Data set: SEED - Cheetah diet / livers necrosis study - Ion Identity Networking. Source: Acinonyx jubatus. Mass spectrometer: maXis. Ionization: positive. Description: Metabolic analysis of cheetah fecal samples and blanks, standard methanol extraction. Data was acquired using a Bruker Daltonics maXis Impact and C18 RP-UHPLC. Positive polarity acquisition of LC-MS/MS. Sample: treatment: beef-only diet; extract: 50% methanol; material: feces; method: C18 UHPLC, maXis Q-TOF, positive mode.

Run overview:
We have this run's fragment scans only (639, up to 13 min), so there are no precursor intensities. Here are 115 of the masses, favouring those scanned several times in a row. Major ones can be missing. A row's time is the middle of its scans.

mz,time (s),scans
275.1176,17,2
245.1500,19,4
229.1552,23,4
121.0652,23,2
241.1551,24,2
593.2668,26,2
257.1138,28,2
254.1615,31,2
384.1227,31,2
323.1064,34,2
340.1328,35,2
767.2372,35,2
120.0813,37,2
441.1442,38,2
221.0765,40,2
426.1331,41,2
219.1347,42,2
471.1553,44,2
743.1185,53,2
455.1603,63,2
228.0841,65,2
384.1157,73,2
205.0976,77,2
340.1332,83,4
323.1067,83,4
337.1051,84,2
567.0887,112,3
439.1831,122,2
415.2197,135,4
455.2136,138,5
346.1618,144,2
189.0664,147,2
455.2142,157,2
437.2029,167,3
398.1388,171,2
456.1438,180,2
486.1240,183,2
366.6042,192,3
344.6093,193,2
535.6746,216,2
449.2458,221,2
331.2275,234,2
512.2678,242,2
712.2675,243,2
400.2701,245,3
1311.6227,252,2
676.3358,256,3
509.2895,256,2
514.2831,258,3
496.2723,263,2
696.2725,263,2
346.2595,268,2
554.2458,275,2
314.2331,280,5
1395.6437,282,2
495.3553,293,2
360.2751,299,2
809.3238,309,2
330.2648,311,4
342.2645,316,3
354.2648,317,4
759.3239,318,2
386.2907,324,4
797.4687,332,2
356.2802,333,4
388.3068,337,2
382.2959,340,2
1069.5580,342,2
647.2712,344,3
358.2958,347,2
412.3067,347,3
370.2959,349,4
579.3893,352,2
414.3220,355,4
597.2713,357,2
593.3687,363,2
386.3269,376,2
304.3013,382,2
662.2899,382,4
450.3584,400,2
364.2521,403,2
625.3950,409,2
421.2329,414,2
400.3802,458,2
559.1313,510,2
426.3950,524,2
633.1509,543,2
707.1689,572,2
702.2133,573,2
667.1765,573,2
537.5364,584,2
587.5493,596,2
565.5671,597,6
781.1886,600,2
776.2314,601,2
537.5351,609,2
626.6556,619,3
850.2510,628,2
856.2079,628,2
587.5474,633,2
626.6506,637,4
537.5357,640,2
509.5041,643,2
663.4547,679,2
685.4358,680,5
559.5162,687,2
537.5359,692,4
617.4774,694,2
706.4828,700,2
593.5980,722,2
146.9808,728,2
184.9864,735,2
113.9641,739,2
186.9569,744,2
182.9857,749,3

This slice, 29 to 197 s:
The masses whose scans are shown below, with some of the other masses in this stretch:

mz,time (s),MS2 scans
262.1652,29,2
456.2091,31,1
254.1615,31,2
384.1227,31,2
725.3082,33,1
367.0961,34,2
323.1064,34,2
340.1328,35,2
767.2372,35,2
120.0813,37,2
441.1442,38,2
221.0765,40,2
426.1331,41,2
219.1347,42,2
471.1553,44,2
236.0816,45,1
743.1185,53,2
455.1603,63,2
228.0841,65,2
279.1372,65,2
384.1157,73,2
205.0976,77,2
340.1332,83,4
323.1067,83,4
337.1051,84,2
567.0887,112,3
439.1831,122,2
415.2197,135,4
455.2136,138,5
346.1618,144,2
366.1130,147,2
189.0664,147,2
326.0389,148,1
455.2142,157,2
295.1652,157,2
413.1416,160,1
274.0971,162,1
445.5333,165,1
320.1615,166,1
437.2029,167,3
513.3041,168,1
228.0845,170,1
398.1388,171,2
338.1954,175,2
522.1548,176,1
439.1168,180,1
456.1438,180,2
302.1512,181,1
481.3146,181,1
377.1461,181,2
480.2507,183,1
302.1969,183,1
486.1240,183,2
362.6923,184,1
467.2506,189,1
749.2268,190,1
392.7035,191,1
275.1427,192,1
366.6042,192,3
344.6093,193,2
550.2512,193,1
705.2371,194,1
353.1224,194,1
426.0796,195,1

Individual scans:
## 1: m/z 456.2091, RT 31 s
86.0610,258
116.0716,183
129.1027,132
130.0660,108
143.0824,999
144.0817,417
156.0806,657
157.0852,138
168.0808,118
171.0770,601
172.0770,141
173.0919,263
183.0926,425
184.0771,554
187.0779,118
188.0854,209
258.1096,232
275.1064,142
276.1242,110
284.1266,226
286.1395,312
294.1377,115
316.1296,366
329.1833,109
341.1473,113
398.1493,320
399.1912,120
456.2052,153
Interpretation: Small ions: 173.0919 C7H13N2O3+, 171.0770 C7H11N2O3+, 156.0806 C11H10N+, 144.0817 C10H10N+, 130.0660 C9H8N+, 129.1027 C6H13N2O+, 116.0716 C5H10NO2+, 86.0610 C4H8NO+. No confident formula. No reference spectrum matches.

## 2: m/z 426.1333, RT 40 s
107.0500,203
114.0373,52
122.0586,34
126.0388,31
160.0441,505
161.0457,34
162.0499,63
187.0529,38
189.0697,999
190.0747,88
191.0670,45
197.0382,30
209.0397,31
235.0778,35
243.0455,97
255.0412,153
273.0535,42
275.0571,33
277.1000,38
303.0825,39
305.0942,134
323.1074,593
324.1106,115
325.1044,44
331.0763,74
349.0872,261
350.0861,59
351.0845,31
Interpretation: Candidate ion formulas, none certain: C18H24N3O7S+ 0.53. The first would be C18H23N3O7S as [M+H]+. Assuming C18H24N3O7S+: assigned ions: 349.0872 C16H17N2O5S+, 331.0763 C16H15N2O4S+, 325.1044 C14H17N2O7+, 323.1074 C15H19N2O4S+, 273.0535 C10H13N2O5S+, 191.0670 C6H11N2O5+, 160.0441 C6H10NO2S+, 114.0373 C5H8NS+, 107.0500 C7H7O+. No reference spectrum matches.

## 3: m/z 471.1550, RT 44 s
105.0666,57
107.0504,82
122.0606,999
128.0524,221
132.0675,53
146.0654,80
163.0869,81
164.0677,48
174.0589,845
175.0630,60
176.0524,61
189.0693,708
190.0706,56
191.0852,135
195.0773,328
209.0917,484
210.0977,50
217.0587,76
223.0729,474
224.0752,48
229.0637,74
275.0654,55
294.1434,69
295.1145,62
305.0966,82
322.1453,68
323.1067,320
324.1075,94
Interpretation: C19H27N4O8S+; most likely C19H26N4O8S as [M+H]+. No structure assigned. Confidence 0.78.
Chance of each structure for C19H26N4O8S [M+H]+: CC1(C)SC(C(NC(=O)C(NC(=O)C(N)CO)c2ccc(O)cc2)C(=O)O)NC1C(=O)O (in silico) 0.12 | CC1(C)SC(C(NC(=O)C(N)c2ccc(O)cc2)C(=O)OCC(N)C(=O)O)NC1C(=O)O (in silico) 0.03 | CC(C)(S)C(N=CC(NC(=O)C(N)c1ccc(O)cc1)C(=O)O)C(=O)NC(CO)C(=O)O (in silico) 0.03 | other 0.82
Fragment ions: 105.0666: C3H9N2O2+ | 107.0504: C7H7O+ | 122.0606: C7H8NO+ | 128.0524: C6H10NS+ | 163.0869: C9H11N2O+ | 164.0677: C4H10N3O4+ | 174.0589: C7H12NO2S+ | 176.0524: C10H10NS+ | 189.0693: C7H13N2O2S+ | 195.0773: C9H11N2O3+ | 209.0917: C10H13N2O3+ | 223.0729: C10H11N2O4+ | 295.1145: C10H19N2O8+ | 305.0966: C15H17N2O3S+ | 323.1067: C15H19N2O4S+

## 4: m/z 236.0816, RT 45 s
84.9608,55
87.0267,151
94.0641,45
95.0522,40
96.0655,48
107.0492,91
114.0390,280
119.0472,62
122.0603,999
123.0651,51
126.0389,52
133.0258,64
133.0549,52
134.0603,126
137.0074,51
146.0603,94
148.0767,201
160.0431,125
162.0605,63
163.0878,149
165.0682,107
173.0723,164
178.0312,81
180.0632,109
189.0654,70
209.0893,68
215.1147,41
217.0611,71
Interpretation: Candidate ion formulas, none certain: C14H10N3O+ 0.17. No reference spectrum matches.

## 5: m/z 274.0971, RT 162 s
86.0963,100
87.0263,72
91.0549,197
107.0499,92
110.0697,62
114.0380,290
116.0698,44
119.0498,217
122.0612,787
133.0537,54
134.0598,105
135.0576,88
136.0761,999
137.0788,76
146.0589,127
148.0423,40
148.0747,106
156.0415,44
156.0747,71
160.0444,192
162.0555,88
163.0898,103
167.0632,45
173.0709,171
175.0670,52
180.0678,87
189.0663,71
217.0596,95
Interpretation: Small ions: 122.0612 C7H8NO+, 107.0499 C7H7O+, 91.0549 C7H7+, 86.0963 C5H12N+. No confident formula. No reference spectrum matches.

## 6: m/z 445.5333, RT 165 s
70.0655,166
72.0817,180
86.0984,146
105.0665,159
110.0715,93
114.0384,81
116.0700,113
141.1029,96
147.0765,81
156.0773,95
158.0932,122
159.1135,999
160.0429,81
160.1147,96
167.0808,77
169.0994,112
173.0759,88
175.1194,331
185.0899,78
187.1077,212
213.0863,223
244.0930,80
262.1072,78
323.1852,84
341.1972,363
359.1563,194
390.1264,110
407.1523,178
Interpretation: Small ions: 147.0765 C5H11N2O3+, 141.1029 C7H13N2O+, 110.0715 C5H8N3+, 72.0817 C4H10N+, 70.0655 C4H8N+. No confident formula. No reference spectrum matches.

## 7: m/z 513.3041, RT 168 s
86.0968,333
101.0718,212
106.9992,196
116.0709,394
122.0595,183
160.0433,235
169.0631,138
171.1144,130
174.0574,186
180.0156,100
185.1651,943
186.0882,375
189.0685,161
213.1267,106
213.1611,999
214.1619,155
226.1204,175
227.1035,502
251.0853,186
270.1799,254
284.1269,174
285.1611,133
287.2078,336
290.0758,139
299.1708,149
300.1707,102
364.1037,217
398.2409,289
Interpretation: C23H41N6O7+; most likely C23H40N6O7 as [M+H]+. No structure assigned. Confidence 0.82.
Fragment ions: 86.0968: C5H12N+ | 101.0718: C4H9N2O+ | 116.0709: C5H10NO2+ | 122.0595: C7H8NO+ | 169.0631: C10H7N3+• | 185.1651: C10H21N2O+ | 186.0882: C7H12N3O3+ | 213.1267: C13H15N3+• | 213.1611: C11H21N2O2+ | 270.1799: C11H22N6O2+• | 284.1269: C14H20O6+• | 287.2078: C13H27N4O3+ | 299.1708: C13H23N4O4+ | 398.2409: C18H32N5O5+

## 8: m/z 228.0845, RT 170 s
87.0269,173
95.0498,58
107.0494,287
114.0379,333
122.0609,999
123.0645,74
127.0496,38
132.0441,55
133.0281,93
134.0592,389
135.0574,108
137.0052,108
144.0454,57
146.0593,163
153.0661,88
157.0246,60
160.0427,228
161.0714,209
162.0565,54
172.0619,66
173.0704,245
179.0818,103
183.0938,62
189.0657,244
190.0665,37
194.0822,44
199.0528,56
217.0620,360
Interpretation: No confident formula. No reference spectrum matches.

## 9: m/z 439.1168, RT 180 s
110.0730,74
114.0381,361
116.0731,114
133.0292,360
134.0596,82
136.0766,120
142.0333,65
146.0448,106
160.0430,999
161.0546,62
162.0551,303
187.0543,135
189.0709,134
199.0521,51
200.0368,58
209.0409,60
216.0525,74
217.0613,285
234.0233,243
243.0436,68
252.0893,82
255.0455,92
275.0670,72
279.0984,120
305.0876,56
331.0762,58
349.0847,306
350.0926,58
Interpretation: Best ion formula, uncertain: C19H23N2O8S+. Confidence 0.69.
Fragment ions: 114.0381: C5H8NS+ | 133.0292: C8H5O2+ | 134.0596: C8H8NO+ | 136.0766: C8H10NO+ | 142.0333: C6H8NOS+ | 146.0448: C5H8NO4+ | 160.0430: C6H10NO2S+ | 162.0551: C9H8NO2+ | 189.0709: C15H9+ | 209.0409: C5H9N2O7+ | 217.0613: C11H9N2O3+ | 234.0233: C11H8NO3S+ | 275.0670: C13H11N2O5+ | 279.0984: C13H15N2O5+ | 331.0762: C16H15N2O4S+ | 350.0926: C13H20NO8S+ (C6H3N lost)

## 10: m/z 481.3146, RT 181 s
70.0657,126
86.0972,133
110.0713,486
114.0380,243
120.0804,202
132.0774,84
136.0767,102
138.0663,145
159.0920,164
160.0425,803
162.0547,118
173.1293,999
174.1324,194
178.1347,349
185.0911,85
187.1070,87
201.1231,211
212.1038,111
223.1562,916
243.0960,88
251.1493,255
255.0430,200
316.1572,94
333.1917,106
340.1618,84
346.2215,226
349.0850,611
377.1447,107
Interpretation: Small ions: 159.0920 C10H11N2+, 138.0663 C6H8N3O+, 136.0767 C8H10NO+, 120.0804 C8H10N+, 110.0713 C5H8N3+, 86.0972 C5H12N+, 70.0657 C4H8N+. No confident formula. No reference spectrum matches.

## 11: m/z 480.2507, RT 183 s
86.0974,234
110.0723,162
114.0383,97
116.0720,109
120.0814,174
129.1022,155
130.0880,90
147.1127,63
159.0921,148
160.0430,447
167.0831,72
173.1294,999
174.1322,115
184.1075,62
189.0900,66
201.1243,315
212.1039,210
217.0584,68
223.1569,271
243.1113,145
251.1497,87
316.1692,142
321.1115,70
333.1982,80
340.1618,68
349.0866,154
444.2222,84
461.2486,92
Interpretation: Small ions: 159.0921 C10H11N2+, 147.1127 C6H15N2O2+, 120.0814 C8H10N+, 86.0974 C5H12N+. No confident formula. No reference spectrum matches.

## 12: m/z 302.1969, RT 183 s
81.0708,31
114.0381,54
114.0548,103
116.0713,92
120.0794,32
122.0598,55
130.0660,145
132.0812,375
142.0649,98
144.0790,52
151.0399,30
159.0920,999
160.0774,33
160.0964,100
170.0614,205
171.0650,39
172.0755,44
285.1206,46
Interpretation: Best ion formula, uncertain: C15H28NO5+. A better scan would help confirm this. Much of the strong signal is not assigned to this ion.

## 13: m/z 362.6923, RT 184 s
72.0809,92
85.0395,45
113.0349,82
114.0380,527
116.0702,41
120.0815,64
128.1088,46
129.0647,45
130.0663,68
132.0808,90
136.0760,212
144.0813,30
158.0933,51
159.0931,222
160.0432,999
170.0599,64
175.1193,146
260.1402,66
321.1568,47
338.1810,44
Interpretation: Small ions: 132.0808 C9H10N+, 130.0663 C9H8N+, 120.0815 C8H10N+, 113.0349 C4H5N2O2+, 72.0809 C4H10N+. No confident formula. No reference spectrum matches.

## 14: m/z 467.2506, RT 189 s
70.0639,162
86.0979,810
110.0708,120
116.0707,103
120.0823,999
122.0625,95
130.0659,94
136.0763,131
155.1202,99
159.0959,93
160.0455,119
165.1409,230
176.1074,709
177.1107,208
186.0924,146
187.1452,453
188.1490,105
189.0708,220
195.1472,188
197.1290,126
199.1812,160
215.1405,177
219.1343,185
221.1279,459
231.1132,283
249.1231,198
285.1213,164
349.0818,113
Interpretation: C22H35N4O7+; most likely C22H34N4O7 as [M+H]+. No structure assigned. Confidence 0.95.
Chance of each structure for C22H34N4O7 [M+H]+: CC(C)CC(NC(=O)C(NC(=O)C(N)Cc1ccccc1)C(C)O)C(=O)NC(CO)C(=O)O (in silico) 0.16 | CCC(C)C(NC(=O)C(NC(=O)C(N)Cc1ccccc1)C(C)O)C(=O)NC(CO)C(=O)O (in silico) 0.07 | other 0.77
Fragment ions: 110.0708: C5H8N3+ | 116.0707: C5H10NO2+ | 130.0659: C9H8N+ | 136.0763: C8H10NO+ | 176.1074: C11H14NO+ | 186.0924: C12H12NO+ | 187.1452: C9H19N2O2+ | 189.0708: C15H9+ | 197.1290: C10H17N2O2+ | 199.1812: C11H23N2O+ | 215.1405: C10H19N2O3+ | 219.1343: C9H19N2O4+ | 221.1279: C12H17N2O2+ | 231.1132: C13H15N2O2+ | 249.1231: C13H17N2O3+

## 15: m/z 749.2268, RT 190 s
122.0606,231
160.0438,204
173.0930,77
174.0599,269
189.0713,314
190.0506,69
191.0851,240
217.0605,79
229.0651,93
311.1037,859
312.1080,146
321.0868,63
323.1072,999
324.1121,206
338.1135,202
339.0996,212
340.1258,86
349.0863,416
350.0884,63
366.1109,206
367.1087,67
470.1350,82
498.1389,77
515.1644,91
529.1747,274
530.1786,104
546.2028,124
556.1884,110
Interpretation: C32H41N6O11S2+; most likely C32H40N6O11S2 as [M+H]+. No structure assigned. Confidence 0.89.
Chance of each structure for C32H40N6O11S2 [M+H]+: CC1(C)SC(C(NC(=O)C(NC(=O)C(NC(=O)C(N)c2ccc(O)cc2)C2NC(C(=O)O)C(C)(C)S2)c2ccc(O)cc2)C(=O)O)NC1C(=O)O 0.35 | CC1(C)SC(CNC(=O)C(NC(=O)C(NC(=O)C(NC(=O)O)c2ccc(O)cc2)C2NC(C(=O)O)C(C)(C)S2)c2ccc(O)cc2)NC1C(=O)O (in silico) 0.06 | CC1(C)SC(CN(C(=O)O)C(=O)C(NC(=O)C(NC(=O)C(N)c2ccc(O)cc2)C2NC(C(=O)O)C(C)(C)S2)c2ccc(O)cc2)NC1C(=O)O (in silico) 0.03 | other 0.56
Fragment ions: 122.0606: C7H8NO+ | 160.0438: C6H10NO2S+ | 173.0930: C7H13N2O3+ | 189.0713: C15H9+ | 190.0506: C10H8NO3+

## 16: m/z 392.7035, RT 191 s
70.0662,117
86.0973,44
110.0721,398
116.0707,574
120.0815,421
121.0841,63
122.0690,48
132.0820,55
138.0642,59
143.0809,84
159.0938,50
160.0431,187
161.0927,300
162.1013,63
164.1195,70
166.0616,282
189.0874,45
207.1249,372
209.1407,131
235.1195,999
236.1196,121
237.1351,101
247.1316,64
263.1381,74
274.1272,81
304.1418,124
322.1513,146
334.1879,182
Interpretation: Small ions: 161.0927 C6H13N2O3+, 132.0820 C9H10N+, 120.0815 C8H10N+, 116.0707 C5H10NO2+, 70.0662 C4H8N+. No confident formula. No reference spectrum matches.

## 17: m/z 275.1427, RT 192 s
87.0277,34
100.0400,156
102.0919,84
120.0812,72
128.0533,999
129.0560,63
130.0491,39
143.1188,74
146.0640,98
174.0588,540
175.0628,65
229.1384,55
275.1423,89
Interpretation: Best ion formula, uncertain: C12H23N2O3S+. Confidence 0.61.
Fragment ions: 100.0400: C4H6NO2+ | 102.0919: C5H12NO+ | 120.0812: C8H10N+ | 128.0533: C6H10NS+ | 143.1188: C7H15N2O+ | 146.0640: C6H12NOS+ | 174.0588: C7H12NO2S+ | 229.1384: C11H21N2OS+ (CH2O2 lost) | 275.1423: precursor

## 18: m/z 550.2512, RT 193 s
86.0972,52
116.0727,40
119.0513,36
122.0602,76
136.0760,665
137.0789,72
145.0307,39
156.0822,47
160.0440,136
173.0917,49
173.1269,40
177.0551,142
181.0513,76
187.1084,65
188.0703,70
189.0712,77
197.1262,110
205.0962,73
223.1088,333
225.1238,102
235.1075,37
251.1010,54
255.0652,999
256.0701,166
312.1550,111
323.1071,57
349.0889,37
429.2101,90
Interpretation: C25H36N5O9+; most likely C25H35N5O9 as [M+H]+. No structure assigned. Confidence 0.77.
Fragment ions: 86.0972: C5H12N+ | 122.0602: C7H8NO+ | 136.0760: C8H10NO+ | 173.0917: C7H13N2O3+ | 177.0551: C10H9O3+ | 187.1084: C8H15N2O3+ | 188.0703: C11H10NO2+ | 189.0712: C15H9+ | 223.1088: C11H15N2O3+ | 225.1238: C11H17N2O3+ | 255.0652: C15H11O4+ | 312.1550: C14H22N3O5+

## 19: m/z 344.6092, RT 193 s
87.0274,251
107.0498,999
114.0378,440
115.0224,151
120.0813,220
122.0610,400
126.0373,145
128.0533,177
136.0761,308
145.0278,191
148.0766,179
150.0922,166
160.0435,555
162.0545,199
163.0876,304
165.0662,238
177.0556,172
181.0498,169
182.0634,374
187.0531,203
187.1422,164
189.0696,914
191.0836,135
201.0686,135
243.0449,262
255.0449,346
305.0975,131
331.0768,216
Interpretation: Small ions: 122.0610 C7H8NO+, 120.0813 C8H10N+, 107.0498 C7H7O+. No confident formula. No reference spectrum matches.

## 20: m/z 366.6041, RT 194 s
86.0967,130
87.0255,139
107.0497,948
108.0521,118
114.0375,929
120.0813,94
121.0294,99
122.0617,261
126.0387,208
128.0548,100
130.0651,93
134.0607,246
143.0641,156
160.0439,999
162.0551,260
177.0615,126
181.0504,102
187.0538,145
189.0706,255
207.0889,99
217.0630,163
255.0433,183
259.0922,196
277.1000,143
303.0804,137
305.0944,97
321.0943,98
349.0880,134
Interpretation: Small ions: 130.0651 C9H8N+, 120.0813 C8H10N+, 107.0497 C7H7O+, 86.0967 C5H12N+. No confident formula. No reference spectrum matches.

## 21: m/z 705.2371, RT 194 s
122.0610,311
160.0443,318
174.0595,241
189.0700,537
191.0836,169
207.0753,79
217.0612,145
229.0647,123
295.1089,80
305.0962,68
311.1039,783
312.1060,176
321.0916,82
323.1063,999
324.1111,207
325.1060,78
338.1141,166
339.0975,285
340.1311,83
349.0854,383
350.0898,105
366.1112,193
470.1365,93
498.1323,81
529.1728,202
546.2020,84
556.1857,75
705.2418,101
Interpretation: [M+H]+ of C31H40N6O9S2; a weak lead is CC1(C)SC(CNC(=O)C(NC(=O)C(NC(=O)C(N)c2ccc(O)cc2)C2NC(C(=O)O)C(C)(C)S2)c2ccc(O)cc2)NC1C(=O)O or something close to it. Confidence 0.52. Likely class: Carboxylic acids and derivatives.
Chance of each structure for C31H40N6O9S2 [M+H]+: CC1(C)SC(CNC(=O)C(NC(=O)C(NC(=O)C(N)c2ccc(O)cc2)C2NC(C(=O)O)C(C)(C)S2)c2ccc(O)cc2)NC1C(=O)O 0.39 | other 0.61
Fragment ions: 122.0610: C7H8NO+ | 174.0595: C7H12NO2S+ | 705.2418: precursor

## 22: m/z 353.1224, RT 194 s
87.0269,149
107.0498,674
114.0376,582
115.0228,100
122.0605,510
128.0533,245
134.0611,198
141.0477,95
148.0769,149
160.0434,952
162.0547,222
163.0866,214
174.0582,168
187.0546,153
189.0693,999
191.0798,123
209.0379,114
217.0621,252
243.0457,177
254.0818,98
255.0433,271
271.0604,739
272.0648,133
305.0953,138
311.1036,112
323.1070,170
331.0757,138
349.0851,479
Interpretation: Small ions: 122.0605 C7H8NO+, 107.0498 C7H7O+. No confident formula. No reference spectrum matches.

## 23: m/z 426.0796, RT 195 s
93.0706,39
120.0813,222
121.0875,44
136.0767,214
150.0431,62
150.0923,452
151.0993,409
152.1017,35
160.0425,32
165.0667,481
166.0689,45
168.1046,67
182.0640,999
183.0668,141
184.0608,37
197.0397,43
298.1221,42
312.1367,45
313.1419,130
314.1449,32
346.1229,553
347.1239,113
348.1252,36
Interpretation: C17H20N3O6S2+; most likely C17H19N3O6S2 as [M+H]+. No structure assigned. Confidence 0.75.
Fragment ions: 120.0813: C8H10N+ | 136.0767: C8H10NO+ | 150.0923: C9H12NO+ | 151.0993: C9H13NO+• | 165.0667: C8H9N2O2+ | 182.0640: C9H12NOS+ | 312.1367: C17H18N3O3+ | 313.1419: C17H19N3O3+• | 346.1229: C17H20N3O3S+ (SO3 lost)

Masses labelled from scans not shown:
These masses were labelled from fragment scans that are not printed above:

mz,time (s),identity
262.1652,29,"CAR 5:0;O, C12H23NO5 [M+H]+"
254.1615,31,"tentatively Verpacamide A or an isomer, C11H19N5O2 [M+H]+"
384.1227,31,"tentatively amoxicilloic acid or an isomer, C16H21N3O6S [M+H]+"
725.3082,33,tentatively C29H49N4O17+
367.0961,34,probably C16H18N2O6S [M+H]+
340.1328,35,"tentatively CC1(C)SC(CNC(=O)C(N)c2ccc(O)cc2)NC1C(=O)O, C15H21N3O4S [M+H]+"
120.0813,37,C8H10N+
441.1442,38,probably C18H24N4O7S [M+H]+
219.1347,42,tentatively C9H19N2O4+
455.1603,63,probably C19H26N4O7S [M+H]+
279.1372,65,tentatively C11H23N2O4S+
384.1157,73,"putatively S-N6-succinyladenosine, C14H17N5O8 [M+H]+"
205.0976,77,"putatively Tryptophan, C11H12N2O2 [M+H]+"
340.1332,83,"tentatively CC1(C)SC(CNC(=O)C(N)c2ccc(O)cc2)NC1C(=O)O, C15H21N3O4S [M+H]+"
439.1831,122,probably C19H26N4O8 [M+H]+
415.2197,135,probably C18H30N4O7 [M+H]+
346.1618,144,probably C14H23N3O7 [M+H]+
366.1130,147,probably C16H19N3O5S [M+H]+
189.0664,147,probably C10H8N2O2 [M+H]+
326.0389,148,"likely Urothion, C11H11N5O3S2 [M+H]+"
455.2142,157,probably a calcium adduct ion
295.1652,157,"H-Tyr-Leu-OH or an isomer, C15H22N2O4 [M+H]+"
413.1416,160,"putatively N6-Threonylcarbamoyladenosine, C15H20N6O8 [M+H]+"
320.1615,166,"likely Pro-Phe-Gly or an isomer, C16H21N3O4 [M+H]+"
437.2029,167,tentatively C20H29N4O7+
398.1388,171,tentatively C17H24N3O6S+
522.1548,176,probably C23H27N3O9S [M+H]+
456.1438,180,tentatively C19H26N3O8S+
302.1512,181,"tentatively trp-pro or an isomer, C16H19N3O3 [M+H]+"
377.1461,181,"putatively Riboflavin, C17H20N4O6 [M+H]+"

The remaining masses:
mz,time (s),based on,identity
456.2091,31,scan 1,unlabelled
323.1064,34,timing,probably [M+H-NH3]+ of the molecule that gives 340.1328 (tentatively CC1(C)SC(CNC(=O)C(N)c2ccc(O)cc2)NC1C(=O)O)
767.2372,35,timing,probably [2M+H]+ of the molecule that gives 384.1227 (tentatively amoxicilloic acid or an isomer)
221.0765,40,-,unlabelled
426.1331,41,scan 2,unlabelled
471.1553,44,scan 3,probably C19H26N4O8S [M+H]+
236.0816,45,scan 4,unlabelled
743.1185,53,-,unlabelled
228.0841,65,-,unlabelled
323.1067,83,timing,probably [M+H-NH3]+ of the molecule that gives 340.1332 (tentatively CC1(C)SC(CNC(=O)C(N)c2ccc(O)cc2)NC1C(=O)O)
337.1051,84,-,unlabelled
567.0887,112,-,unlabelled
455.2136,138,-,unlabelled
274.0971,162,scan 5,unlabelled
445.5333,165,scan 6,unlabelled
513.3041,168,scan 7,probably C23H40N6O7 [M+H]+
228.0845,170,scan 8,unlabelled
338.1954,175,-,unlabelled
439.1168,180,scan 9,tentatively C19H23N2O8S+
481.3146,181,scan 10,unlabelled
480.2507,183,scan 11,unlabelled
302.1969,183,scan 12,tentatively C15H28NO5+ (the spectrum may be mixed)
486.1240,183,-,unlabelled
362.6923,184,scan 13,unlabelled
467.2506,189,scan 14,probably C22H34N4O7 [M+H]+
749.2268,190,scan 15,probably C32H40N6O11S2 [M+H]+
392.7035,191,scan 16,unlabelled
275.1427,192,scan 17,tentatively C12H23N2O3S+
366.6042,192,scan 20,unlabelled
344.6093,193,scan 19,unlabelled
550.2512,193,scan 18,probably C25H35N5O9 [M+H]+
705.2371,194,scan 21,"tentatively CC1(C)SC(CNC(=O)C(NC(=O)C(NC(=O)C(N)c2ccc(O)cc2)C2NC(C(=O)O)C(C)(C)S2)c2ccc(O)cc2)NC1C(=O)O or an isomer, C31H40N6O9S2 [M+H]+"
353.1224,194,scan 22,unlabelled
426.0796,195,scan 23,probably C17H19N3O6S2 [M+H]+

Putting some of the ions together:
- At 31 s, 2 masses probably come from one molecule, tentatively amoxicilloic acid or an isomer (C16H21N3O6S): 384.1227 [M+H]+ and 767.2372 [2M+H]+.
- At 35 s, 2 masses probably come from one molecule, tentatively CC1(C)SC(CNC(=O)C(N)c2ccc(O)cc2)NC1C(=O)O (C15H21N3O4S): 340.1328 [M+H]+ and 323.1064 [M+H-NH3]+.
- At 83 s, 2 masses probably come from one molecule, tentatively CC1(C)SC(CNC(=O)C(N)c2ccc(O)cc2)NC1C(=O)O (C15H21N3O4S): 340.1332 [M+H]+ and 323.1067 [M+H-NH3]+.